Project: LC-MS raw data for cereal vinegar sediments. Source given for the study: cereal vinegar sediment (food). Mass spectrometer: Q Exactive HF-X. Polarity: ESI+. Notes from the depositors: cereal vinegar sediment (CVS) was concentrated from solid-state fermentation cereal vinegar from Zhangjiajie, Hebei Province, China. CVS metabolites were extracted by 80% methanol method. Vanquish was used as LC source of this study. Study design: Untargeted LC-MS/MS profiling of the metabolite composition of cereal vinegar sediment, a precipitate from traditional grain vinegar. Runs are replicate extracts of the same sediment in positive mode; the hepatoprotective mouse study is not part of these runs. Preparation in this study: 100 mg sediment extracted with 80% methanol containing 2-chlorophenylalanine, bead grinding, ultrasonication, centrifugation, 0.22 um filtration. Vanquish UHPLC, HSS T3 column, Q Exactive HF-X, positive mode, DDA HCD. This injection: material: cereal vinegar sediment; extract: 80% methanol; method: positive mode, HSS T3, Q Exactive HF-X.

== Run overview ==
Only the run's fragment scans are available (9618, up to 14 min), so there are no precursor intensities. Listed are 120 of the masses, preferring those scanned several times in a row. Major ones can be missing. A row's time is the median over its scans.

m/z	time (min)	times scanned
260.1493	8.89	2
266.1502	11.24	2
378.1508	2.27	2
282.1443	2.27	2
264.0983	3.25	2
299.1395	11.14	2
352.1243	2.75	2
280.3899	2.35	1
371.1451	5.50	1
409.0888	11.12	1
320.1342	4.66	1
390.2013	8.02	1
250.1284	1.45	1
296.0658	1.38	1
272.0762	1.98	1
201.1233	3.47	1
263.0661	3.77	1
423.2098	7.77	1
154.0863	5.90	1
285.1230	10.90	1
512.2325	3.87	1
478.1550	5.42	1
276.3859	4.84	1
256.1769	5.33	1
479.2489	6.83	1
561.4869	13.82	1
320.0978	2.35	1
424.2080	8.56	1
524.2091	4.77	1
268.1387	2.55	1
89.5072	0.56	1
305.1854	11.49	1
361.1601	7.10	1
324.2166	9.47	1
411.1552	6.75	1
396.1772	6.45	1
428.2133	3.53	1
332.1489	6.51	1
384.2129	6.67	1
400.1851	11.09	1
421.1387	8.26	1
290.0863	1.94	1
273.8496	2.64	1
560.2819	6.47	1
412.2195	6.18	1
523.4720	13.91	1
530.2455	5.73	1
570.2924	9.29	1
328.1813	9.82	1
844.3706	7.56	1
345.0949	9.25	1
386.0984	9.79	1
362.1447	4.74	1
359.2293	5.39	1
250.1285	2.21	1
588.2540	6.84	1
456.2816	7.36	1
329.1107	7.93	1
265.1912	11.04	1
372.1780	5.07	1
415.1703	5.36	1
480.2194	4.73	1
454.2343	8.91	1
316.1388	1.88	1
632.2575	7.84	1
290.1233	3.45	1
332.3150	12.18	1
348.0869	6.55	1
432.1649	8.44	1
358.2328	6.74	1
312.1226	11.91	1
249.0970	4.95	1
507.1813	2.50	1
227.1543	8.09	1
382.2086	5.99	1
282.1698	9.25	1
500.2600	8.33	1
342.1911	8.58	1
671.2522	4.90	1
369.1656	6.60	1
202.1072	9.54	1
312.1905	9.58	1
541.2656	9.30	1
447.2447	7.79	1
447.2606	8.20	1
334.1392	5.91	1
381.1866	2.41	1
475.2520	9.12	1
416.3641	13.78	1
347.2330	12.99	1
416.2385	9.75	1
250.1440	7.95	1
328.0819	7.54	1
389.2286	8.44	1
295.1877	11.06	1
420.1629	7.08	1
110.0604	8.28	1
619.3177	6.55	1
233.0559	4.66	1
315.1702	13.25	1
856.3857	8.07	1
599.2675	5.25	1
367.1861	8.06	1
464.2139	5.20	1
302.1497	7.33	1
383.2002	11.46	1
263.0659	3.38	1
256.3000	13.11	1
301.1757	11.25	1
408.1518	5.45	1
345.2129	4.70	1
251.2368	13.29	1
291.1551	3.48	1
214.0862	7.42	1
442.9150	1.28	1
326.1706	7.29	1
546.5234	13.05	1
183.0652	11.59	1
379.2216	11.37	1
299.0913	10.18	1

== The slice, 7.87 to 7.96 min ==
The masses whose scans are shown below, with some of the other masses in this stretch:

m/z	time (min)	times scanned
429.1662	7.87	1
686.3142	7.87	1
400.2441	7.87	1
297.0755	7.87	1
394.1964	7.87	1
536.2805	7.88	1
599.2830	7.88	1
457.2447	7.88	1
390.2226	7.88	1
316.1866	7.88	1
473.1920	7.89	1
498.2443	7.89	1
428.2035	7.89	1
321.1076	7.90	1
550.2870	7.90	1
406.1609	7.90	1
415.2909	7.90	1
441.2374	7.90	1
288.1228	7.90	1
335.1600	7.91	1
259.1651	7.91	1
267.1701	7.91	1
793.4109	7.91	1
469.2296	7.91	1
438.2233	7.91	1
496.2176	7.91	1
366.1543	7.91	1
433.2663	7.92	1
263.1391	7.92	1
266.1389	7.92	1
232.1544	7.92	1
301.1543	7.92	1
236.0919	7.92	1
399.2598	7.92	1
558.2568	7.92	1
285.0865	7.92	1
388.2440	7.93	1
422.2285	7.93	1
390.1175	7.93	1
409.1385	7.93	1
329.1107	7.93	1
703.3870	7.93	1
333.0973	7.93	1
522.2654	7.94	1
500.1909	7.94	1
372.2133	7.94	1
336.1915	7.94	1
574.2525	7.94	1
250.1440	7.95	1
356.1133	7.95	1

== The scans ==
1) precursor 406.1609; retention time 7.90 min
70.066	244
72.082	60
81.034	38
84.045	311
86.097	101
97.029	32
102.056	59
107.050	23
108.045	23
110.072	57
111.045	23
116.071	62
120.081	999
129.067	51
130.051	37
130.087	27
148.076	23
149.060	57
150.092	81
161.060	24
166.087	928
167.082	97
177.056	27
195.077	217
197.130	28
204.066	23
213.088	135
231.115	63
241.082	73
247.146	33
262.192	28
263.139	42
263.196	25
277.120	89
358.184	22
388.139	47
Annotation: Ion formula C19H24N3O7+; adduct and structure open. Confidence 1.00.
Fragment ions:
- 70.066 = C4H8N+
- 72.082 = C4H10N+
- 84.045 = C4H6NO+
- 86.097 = C5H12N+
- 102.056 = C4H8NO2+
- 110.072 = C5H8N3+
- 116.071 = C5H10NO2+
- 120.081 = C8H10N+
- 129.067 = C5H9N2O2+
- 149.060 = C9H9O2+
- 150.092 = C9H12NO+
- 166.087 = C9H12NO2+
- 167.082 = C8H11N2O2+
- 195.077 = C9H11N2O3+
- 213.088 = C9H13N2O4+
- 231.115 = C13H15N2O2+
- 263.139 = C14H19N2O3+
- 277.120 = C14H17N2O4+

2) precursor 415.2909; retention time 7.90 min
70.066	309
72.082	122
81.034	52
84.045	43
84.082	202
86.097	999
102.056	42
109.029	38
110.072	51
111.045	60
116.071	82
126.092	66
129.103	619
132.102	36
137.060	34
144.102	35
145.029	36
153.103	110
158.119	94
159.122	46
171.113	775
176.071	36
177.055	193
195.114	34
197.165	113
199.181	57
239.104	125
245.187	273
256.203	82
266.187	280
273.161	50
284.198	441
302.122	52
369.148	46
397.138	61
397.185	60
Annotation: C20H39N4O5+; most likely C20H38N4O5 as [M+H]+. No structure assigned. Confidence 1.00.
Fragment ions:
- 70.066 = C4H8N+
- 72.082 = C4H10N+
- 81.034 = C5H5O+
- 84.045 = C4H6NO+
- 84.082 = C5H10N+
- 86.097 = C5H12N+
- 102.056 = C4H8NO2+
- 110.072 = C5H8N3+
- 111.045 = C6H7O2+
- 116.071 = C5H10NO2+
- 126.092 = C7H12NO+
- 129.103 = C6H13N2O+
- 153.103 = C8H13N2O+
- 158.119 = C8H16NO2+
- 171.113 = C8H15N2O2+
- 177.055 = C10H9O3+
- 197.165 = C11H21N2O+
- 199.181 = C11H23N2O+
- 245.187 = C12H25N2O3+
- 256.203 = C13H26N3O2+
- 266.187 = C14H24N3O2+
- 284.198 = C14H26N3O3+

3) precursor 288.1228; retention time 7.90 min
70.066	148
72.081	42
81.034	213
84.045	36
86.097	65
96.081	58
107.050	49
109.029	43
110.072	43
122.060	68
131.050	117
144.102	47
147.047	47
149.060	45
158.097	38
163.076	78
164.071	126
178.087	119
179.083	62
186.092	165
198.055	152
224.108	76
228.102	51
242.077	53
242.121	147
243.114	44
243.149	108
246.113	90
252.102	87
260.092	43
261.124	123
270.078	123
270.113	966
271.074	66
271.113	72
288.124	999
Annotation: Ion formula C16H18NO4+; adduct and structure open.

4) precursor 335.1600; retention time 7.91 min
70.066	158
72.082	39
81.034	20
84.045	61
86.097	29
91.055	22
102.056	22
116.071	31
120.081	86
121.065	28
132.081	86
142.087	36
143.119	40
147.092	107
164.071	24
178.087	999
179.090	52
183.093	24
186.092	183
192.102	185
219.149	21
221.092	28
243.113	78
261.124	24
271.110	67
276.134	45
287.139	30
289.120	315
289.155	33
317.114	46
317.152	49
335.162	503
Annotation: C17H23N2O5+; most likely C17H22N2O5 as [M+H]+. No structure assigned. Confidence 0.97.
Fragment ions:
- 70.066 = C4H8N+
- 84.045 = C4H6NO+
- 120.081 = C8H10N+
- 132.081 = C9H10N+
- 143.119 = C7H15N2O+
- 147.092 = C9H11N2+
- 178.087 = C10H12NO2+
- 186.092 = C12H12NO+
- 192.102 = C11H14NO2+
- 243.113 = C14H15N2O2+ (C3H8O3 lost)
- 271.110 = C15H15N2O3+
- 289.120 = C15H17N2O4+ (C2H6O lost)
- 317.152 = C17H21N2O4+ (H2O lost)
- 335.162 = C17H23N2O5+ precursor

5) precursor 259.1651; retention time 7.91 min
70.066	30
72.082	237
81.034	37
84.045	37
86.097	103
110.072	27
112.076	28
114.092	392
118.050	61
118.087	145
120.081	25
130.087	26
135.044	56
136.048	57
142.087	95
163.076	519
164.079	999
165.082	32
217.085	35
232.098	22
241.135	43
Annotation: C12H23N2O4+; most likely C12H22N2O4 as [M+H]+. No structure assigned. Confidence 0.99. Likely class: Carboxylic acids and derivatives.
Fragment ions:
- 72.082 = C4H10N+
- 86.097 = C5H12N+
- 114.092 = C6H12NO+
- 118.050 = C4H8NO3+
- 118.087 = C5H12NO2+
- 135.044 = C8H7O2+
- 142.087 = C7H12NO2+
- 163.076 = C10H11O2+

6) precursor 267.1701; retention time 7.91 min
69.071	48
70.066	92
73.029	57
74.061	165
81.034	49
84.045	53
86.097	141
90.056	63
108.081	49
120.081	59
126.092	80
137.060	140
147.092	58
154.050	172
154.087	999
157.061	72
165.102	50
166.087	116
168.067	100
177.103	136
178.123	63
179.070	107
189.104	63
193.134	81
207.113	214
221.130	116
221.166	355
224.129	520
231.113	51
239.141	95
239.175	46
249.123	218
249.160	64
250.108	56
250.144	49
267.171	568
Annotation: Ion formula C14H23N2O3+; adduct and structure open. Confidence 1.00.
Fragment ions:
- 69.071 = C5H9+
- 70.066 = C4H8N+
- 73.029 = C3H5O2+
- 74.061 = C3H8NO+
- 81.034 = C5H5O+
- 84.045 = C4H6NO+
- 86.097 = C5H12N+
- 90.056 = C3H8NO2+
- 108.081 = C7H10N+
- 120.081 = C8H10N+
- 126.092 = C7H12NO+
- 137.060 = C8H9O2+
- 147.092 = C9H11N2+
- 154.050 = C7H8NO3+
- 154.087 = C8H12NO2+
- 157.061 = C6H9N2O3+
- 165.102 = C9H13N2O+
- 166.087 = C9H12NO2+
- 168.067 = C8H10NO3+ (C6H13N lost)
- 177.103 = C10H13N2O+ (C4H10O2 lost)
- 178.123 = C11H16NO+ (C3H7NO2 lost)
- 189.104 = C11H13N2O+
- 193.134 = C11H17N2O+ (C3H6O2 lost)
- 207.113 = C11H15N2O2+ (C3H8O lost)
- 221.130 = C12H17N2O2+ (C2H6O lost)
- 221.166 = C13H21N2O+ (CH2O2 lost)
- 224.129 = C12H18NO3+ (C2H5N lost)
- 239.141 = C12H19N2O3+ (C2H4 lost)
- 250.144 = C14H20NO3+ (NH3 lost)
- 267.171 = C14H23N2O3+ precursor

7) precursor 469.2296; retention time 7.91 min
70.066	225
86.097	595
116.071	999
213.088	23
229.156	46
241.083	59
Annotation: Ion formula C21H33N4O8+; adduct and structure open. Confidence 0.99. Likely class: Polypeptides.
Fragment ions:
- 70.066 = C4H8N+
- 86.097 = C5H12N+
- 116.071 = C5H10NO2+
- 229.156 = C11H21N2O3+
- 241.083 = C10H13N2O5+

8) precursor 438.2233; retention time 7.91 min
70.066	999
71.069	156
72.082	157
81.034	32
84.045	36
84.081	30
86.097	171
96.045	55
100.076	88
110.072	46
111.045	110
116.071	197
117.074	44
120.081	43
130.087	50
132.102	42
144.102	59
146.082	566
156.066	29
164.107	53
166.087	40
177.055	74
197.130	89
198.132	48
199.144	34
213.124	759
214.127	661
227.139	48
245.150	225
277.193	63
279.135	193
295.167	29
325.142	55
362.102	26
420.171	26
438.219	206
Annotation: C21H32N3O7+; most likely C21H31N3O7 as [M+H]+. No structure assigned. Confidence 0.83.
Fragment ions:
- 70.066 = C4H8N+
- 72.082 = C4H10N+
- 86.097 = C5H12N+
- 96.045 = C5H6NO+
- 100.076 = C5H10NO+
- 110.072 = C5H8N3+
- 111.045 = C6H7O2+
- 116.071 = C5H10NO2+
- 120.081 = C8H10N+
- 130.087 = C6H12NO2+
- 132.102 = C6H14NO2+
- 144.102 = C7H14NO2+
- 146.082 = C6H12NO3+
- 164.107 = C10H14NO+
- 166.087 = C9H12NO2+
- 177.055 = C10H9O3+
- 197.130 = C10H17N2O2+
- 213.124 = C10H17N2O3+
- 245.150 = C11H21N2O4+
- 277.193 = C16H25N2O2+
- 279.135 = C14H19N2O4+
- 325.142 = C15H21N2O6+

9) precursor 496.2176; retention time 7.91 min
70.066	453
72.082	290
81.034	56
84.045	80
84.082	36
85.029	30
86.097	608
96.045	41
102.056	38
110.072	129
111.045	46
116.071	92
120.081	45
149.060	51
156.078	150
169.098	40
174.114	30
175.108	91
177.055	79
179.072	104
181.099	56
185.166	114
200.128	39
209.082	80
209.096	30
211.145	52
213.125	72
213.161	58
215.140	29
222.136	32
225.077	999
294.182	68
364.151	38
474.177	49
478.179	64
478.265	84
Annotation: Small ions: 156.078 C6H10N3O2+, 116.071 C5H10NO2+, 110.072 C5H8N3+, 86.097 C5H12N+, 84.045 C4H6NO+, 81.034 C5H5O+, 72.082 C4H10N+, 70.066 C4H8N+. Commonly read as 86.097 (leucine or isoleucine immonium), 70.066 (proline immonium), though other structures fit. No formula scored well. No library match.

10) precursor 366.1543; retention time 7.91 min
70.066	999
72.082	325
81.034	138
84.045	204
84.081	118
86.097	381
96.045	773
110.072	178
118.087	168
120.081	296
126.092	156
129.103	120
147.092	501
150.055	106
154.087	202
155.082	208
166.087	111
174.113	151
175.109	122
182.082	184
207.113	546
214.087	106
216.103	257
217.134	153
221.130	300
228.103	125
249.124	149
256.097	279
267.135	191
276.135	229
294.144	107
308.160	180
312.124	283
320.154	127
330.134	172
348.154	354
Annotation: Best ion formula, uncertain: C18H24NO7+. This ion alone may not settle the call. Confidence 0.74.
Fragment ions:
- 70.066 = C4H8N+
- 72.082 = C4H10N+
- 81.034 = C5H5O+
- 84.045 = C4H6NO+
- 84.081 = C5H10N+
- 86.097 = C5H12N+
- 96.045 = C5H6NO+
- 118.087 = C5H12NO2+
- 120.081 = C8H10N+
- 126.092 = C7H12NO+
- 150.055 = C8H8NO2+
- 154.087 = C8H12NO2+
- 166.087 = C9H12NO2+
- 174.113 = C8H16NO3+
- 182.082 = C9H12NO3+
- 214.087 = C13H12NO2+
- 216.103 = C13H14NO2+
- 228.103 = C14H14NO2+
- 312.124 = C18H18NO4+ (3 H2O lost)
- 330.134 = C18H20NO5+ (2 H2O lost)

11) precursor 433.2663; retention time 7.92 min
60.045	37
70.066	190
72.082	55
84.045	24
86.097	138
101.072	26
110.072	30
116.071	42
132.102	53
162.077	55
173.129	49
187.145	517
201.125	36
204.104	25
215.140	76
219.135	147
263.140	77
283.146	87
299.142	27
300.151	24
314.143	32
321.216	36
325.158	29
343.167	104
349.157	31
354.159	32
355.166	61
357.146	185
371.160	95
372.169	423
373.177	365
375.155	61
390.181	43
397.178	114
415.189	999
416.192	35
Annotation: Small ions: 162.077 C6H12NO4+, 132.102 C6H14NO2+, 86.097 C5H12N+, 72.082 C4H10N+, 70.066 C4H8N+. Commonly read as 70.066 (proline immonium), though other structures fit. No formula scored well. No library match.

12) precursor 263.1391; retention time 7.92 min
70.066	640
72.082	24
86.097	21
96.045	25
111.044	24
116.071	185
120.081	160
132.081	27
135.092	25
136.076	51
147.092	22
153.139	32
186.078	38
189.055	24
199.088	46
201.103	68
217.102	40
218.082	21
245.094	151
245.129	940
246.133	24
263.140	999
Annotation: Ion formula C14H19N2O3+; adduct and structure open. Confidence 0.99.
Fragment ions:
- 70.066 = C4H8N+
- 116.071 = C5H10NO2+
- 120.081 = C8H10N+
- 136.076 = C8H10NO+
- 199.088 = C12H11N2O+
- 201.103 = C12H13N2O+ (C2H6O2 lost)
- 245.129 = C14H17N2O2+ (H2O lost)
- 263.140 = C14H19N2O3+ precursor

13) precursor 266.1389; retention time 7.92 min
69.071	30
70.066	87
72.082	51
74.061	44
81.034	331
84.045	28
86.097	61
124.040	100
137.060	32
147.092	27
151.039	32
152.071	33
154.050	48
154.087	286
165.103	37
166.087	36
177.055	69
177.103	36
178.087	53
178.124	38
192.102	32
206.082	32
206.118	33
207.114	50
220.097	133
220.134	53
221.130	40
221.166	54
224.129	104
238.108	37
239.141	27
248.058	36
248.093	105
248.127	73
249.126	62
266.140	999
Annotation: Ion formula C14H20NO4+; adduct and structure open. Confidence 0.99.
Fragment ions:
- 69.071 = C5H9+
- 70.066 = C4H8N+
- 72.082 = C4H10N+
- 74.061 = C3H8NO+
- 81.034 = C5H5O+
- 84.045 = C4H6NO+
- 86.097 = C5H12N+
- 124.040 = C6H6NO2+
- 137.060 = C8H9O2+
- 151.039 = C8H7O3+
- 152.071 = C8H10NO2+
- 154.050 = C7H8NO3+
- 154.087 = C8H12NO2+
- 166.087 = C9H12NO2+
- 177.055 = C10H9O3+ (C4H11NO lost)
- 178.087 = C10H12NO2+ (C4H8O2 lost)
- 178.124 = C11H16NO+ (C3H4O3 lost)
- 192.102 = C11H14NO2+ (C3H6O2 lost)
- 206.082 = C11H12NO3+ (C3H8O lost)
- 206.118 = C12H16NO2+ (C2H4O2 lost)
- 220.097 = C12H14NO3+ (C2H6O lost)
- 220.134 = C13H18NO2+ (CH2O2 lost)
- 224.129 = C12H18NO3+ (C2H2O lost)
- 238.108 = C12H16NO4+ (C2H4 lost)
- 266.140 = C14H20NO4+ precursor

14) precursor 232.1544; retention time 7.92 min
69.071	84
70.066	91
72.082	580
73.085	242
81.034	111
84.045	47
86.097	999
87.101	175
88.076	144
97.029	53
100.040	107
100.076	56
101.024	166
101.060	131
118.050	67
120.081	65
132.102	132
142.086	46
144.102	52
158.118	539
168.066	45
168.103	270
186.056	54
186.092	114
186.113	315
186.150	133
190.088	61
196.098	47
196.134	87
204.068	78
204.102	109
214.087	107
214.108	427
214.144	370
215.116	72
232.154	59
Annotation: Ion formula C11H22NO4+; adduct and structure open. Confidence 1.00.
Fragment ions:
- 69.071 = C5H9+
- 70.066 = C4H8N+
- 72.082 = C4H10N+
- 81.034 = C5H5O+
- 84.045 = C4H6NO+
- 86.097 = C5H12N+
- 88.076 = C4H10NO+
- 97.029 = C5H5O2+
- 100.040 = C4H6NO2+
- 100.076 = C5H10NO+
- 101.024 = C4H5O3+
- 101.060 = C5H9O2+
- 118.050 = C4H8NO3+
- 120.081 = C8H10N+
- 132.102 = C6H14NO2+
- 142.086 = C7H12NO2+ (C4H10O2 lost)
- 144.102 = C7H14NO2+ (C4H8O2 lost)
- 158.118 = C8H16NO2+ (C3H6O2 lost)
- 168.103 = C9H14NO2+
- 186.113 = C9H16NO3+ (C2H6O lost)
- 186.150 = C10H20NO2+ (CH2O2 lost)
- 196.134 = C11H18NO2+ (2 H2O lost)
- 214.144 = C11H20NO3+ (H2O lost)
- 232.154 = C11H22NO4+ precursor

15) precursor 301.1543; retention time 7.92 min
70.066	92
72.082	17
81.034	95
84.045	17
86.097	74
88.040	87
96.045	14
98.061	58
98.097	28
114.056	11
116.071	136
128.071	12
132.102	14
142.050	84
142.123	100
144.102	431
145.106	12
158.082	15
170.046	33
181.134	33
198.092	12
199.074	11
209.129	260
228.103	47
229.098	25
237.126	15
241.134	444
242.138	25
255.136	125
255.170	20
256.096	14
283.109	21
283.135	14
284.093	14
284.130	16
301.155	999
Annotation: Precursor ion composition C17H21N2O3+; no structure assigned.
Fragment ions:
- 70.066 = C4H8N+
- 81.034 = C5H5O+
- 86.097 = C5H12N+
- 88.040 = C3H6NO2+
- 98.061 = C5H8NO+
- 98.097 = C6H12N+
- 116.071 = C5H10NO2+
- 142.050 = C6H8NO3+
- 142.123 = C8H16NO+
- 144.102 = C7H14NO2+
- 181.134 = C10H17N2O+
- 209.129 = C11H17N2O2+ (C6H4O lost)
- 228.103 = C14H14NO2+ (C3H7NO lost)
- 229.098 = C13H13N2O2+ (C4H8O lost)
- 241.134 = C15H17N2O+ (C2H4O2 lost)
- 301.155 = C17H21N2O3+ precursor

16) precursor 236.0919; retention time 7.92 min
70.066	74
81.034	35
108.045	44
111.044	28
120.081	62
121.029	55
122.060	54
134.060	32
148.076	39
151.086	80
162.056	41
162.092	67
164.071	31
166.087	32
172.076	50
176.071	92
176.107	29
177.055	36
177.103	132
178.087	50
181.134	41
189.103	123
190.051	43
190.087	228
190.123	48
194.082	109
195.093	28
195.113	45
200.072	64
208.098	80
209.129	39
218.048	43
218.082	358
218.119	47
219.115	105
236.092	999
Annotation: Ion formula C12H14NO4+; adduct and structure open. Confidence 0.98.
Fragment ions:
- 70.066 = C4H8N+
- 81.034 = C5H5O+
- 108.045 = C6H6NO+
- 111.044 = C6H7O2+
- 120.081 = C8H10N+
- 121.029 = C7H5O2+
- 122.060 = C7H8NO+
- 134.060 = C8H8NO+
- 148.076 = C9H10NO+ (C3H4O3 lost)
- 162.056 = C9H8NO2+ (C3H6O2 lost)
- 162.092 = C10H12NO+ (C2H2O3 lost)
- 164.071 = C9H10NO2+ (C3H4O2 lost)
- 166.087 = C9H12NO2+ (C3H2O2 lost)
- 172.076 = C11H10NO+ (CH2O2 + H2O lost)
- 176.071 = C10H10NO2+ (C2H4O2 lost)
- 177.055 = C10H9O3+ (C2H5NO lost)
- 178.087 = C10H12NO2+ (C2H2O2 lost)
- 190.051 = C10H8NO3+ (C2H6O lost)
- 190.087 = C11H12NO2+ (CH2O2 lost)
- 194.082 = C10H12NO3+ (C2H2O lost)
- 200.072 = C12H10NO2+ (2 H2O lost)
- 208.098 = C11H14NO3+ (CO lost)
- 218.082 = C12H12NO3+ (H2O lost)
- 236.092 = C12H14NO4+ precursor

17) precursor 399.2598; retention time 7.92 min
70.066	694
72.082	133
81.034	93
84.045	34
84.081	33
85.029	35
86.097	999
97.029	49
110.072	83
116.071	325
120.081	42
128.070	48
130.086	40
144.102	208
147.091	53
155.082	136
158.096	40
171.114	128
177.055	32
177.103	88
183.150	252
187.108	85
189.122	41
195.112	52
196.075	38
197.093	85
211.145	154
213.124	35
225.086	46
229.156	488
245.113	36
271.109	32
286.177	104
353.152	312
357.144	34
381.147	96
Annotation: C19H35N4O5+; most likely C19H34N4O5 as [M+H]+. No structure assigned. Confidence 0.92.
Structure candidates for C19H34N4O5 [M+H]+, most likely first:
- 0.07 CCC(C)C(NC(=O)CN)C(=O)NC(C(=O)N1CCCC1C(=O)O)C(C)CC (in silico)
- 0.06 CCC(C)C(NC(=O)CN)C(=O)NC(CC(C)C)C(=O)N1CCCC1C(=O)O (in silico)
- 0.87 none of these
Fragment ions:
- 70.066 = C4H8N+
- 72.082 = C4H10N+
- 81.034 = C5H5O+
- 86.097 = C5H12N+
- 97.029 = C5H5O2+
- 110.072 = C5H8N3+
- 116.071 = C5H10NO2+
- 120.081 = C8H10N+
- 128.070 = C6H10NO2+
- 144.102 = C7H14NO2+
- 155.082 = C7H11N2O2+
- 171.114 = C8H15N2O2+
- 177.103 = C10H13N2O+
- 183.150 = C10H19N2O+
- 187.108 = C8H15N2O3+
- 197.093 = C9H13N2O3+
- 211.145 = C11H19N2O2+
- 229.156 = C11H21N2O3+
- 286.177 = C13H24N3O4+

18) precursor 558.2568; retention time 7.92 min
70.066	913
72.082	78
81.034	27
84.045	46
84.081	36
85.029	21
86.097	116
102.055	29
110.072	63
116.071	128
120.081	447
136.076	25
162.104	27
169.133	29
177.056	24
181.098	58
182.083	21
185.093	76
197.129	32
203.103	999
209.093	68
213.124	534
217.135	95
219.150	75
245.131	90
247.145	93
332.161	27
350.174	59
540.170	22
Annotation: Small ions: 120.081 C8H10N+, 116.071 C5H10NO2+, 110.072 C5H8N3+, 86.097 C5H12N+, 72.082 C4H10N+, 70.066 C4H8N+. Commonly read as 120.081 (phenylalanine immonium), 70.066 (proline immonium), though other structures fit. No formula scored well. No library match.

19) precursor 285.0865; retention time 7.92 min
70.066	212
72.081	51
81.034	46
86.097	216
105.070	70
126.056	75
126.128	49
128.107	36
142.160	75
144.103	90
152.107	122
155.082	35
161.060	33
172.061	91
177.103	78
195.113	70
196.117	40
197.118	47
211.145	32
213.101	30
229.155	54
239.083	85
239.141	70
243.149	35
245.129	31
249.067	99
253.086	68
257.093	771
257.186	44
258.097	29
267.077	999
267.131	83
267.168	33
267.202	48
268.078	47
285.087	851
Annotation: Best ion formula, uncertain: C15H13N2O4+. Confidence 0.84.
Fragment ions:
- 81.034 = C5H5O+
- 105.070 = C8H9+
- 126.056 = C6H8NO2+
- 239.083 = C14H11N2O2+ (CH2O2 lost)
- 249.067 = C15H9N2O2+ (2 H2O lost)
- 257.093 = C14H13N2O3+ (CO lost)
- 267.077 = C15H11N2O3+ (H2O lost)
- 285.087 = C15H13N2O4+ precursor

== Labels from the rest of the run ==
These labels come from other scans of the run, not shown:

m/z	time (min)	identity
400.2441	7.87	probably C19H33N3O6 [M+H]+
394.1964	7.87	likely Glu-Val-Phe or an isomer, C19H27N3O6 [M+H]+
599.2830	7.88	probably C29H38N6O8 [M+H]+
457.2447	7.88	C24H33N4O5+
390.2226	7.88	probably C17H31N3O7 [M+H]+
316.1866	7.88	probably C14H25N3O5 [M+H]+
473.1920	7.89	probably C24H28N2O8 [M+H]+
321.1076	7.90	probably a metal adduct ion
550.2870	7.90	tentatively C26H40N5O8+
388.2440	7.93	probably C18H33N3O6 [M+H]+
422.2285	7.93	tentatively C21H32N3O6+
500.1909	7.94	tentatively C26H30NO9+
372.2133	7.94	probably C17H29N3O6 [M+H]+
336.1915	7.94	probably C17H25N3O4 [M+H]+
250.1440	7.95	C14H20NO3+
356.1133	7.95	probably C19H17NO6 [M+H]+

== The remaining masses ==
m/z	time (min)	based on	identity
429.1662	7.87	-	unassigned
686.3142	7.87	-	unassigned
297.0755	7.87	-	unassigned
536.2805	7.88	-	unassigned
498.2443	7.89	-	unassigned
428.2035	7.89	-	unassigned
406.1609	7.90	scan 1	C19H24N3O7+
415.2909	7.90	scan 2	probably C20H38N4O5 [M+H]+
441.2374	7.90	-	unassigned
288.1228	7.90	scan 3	probably C16H18NO4+
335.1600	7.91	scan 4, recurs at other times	probably C17H22N2O5 [M+H]+ (perhaps background, or a peak's tail)
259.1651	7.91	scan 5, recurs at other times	probably C12H22N2O4 [M+H]+ (perhaps background, or a peak's tail)
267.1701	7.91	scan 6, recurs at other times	C14H23N2O3+ (perhaps background, or a peak's tail)
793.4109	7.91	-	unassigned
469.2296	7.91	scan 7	C21H33N4O8+
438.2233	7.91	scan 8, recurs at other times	probably C21H31N3O7 [M+H]+ (perhaps background, or a peak's tail)
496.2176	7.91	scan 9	unassigned
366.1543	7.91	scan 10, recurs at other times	tentatively C18H24NO7+ (perhaps background, or a peak's tail)
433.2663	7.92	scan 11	unassigned
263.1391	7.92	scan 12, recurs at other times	C14H19N2O3+ (perhaps background, or a peak's tail)
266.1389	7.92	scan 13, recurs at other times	C14H20NO4+ (perhaps background, or a peak's tail)
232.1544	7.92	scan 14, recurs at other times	C11H22NO4+ (perhaps background, or a peak's tail)
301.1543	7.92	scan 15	C17H21N2O3+
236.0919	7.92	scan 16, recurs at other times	C12H14NO4+ (perhaps background, or a peak's tail)
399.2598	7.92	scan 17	probably C19H34N4O5 [M+H]+
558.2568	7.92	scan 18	unassigned
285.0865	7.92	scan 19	tentatively C15H13N2O4+
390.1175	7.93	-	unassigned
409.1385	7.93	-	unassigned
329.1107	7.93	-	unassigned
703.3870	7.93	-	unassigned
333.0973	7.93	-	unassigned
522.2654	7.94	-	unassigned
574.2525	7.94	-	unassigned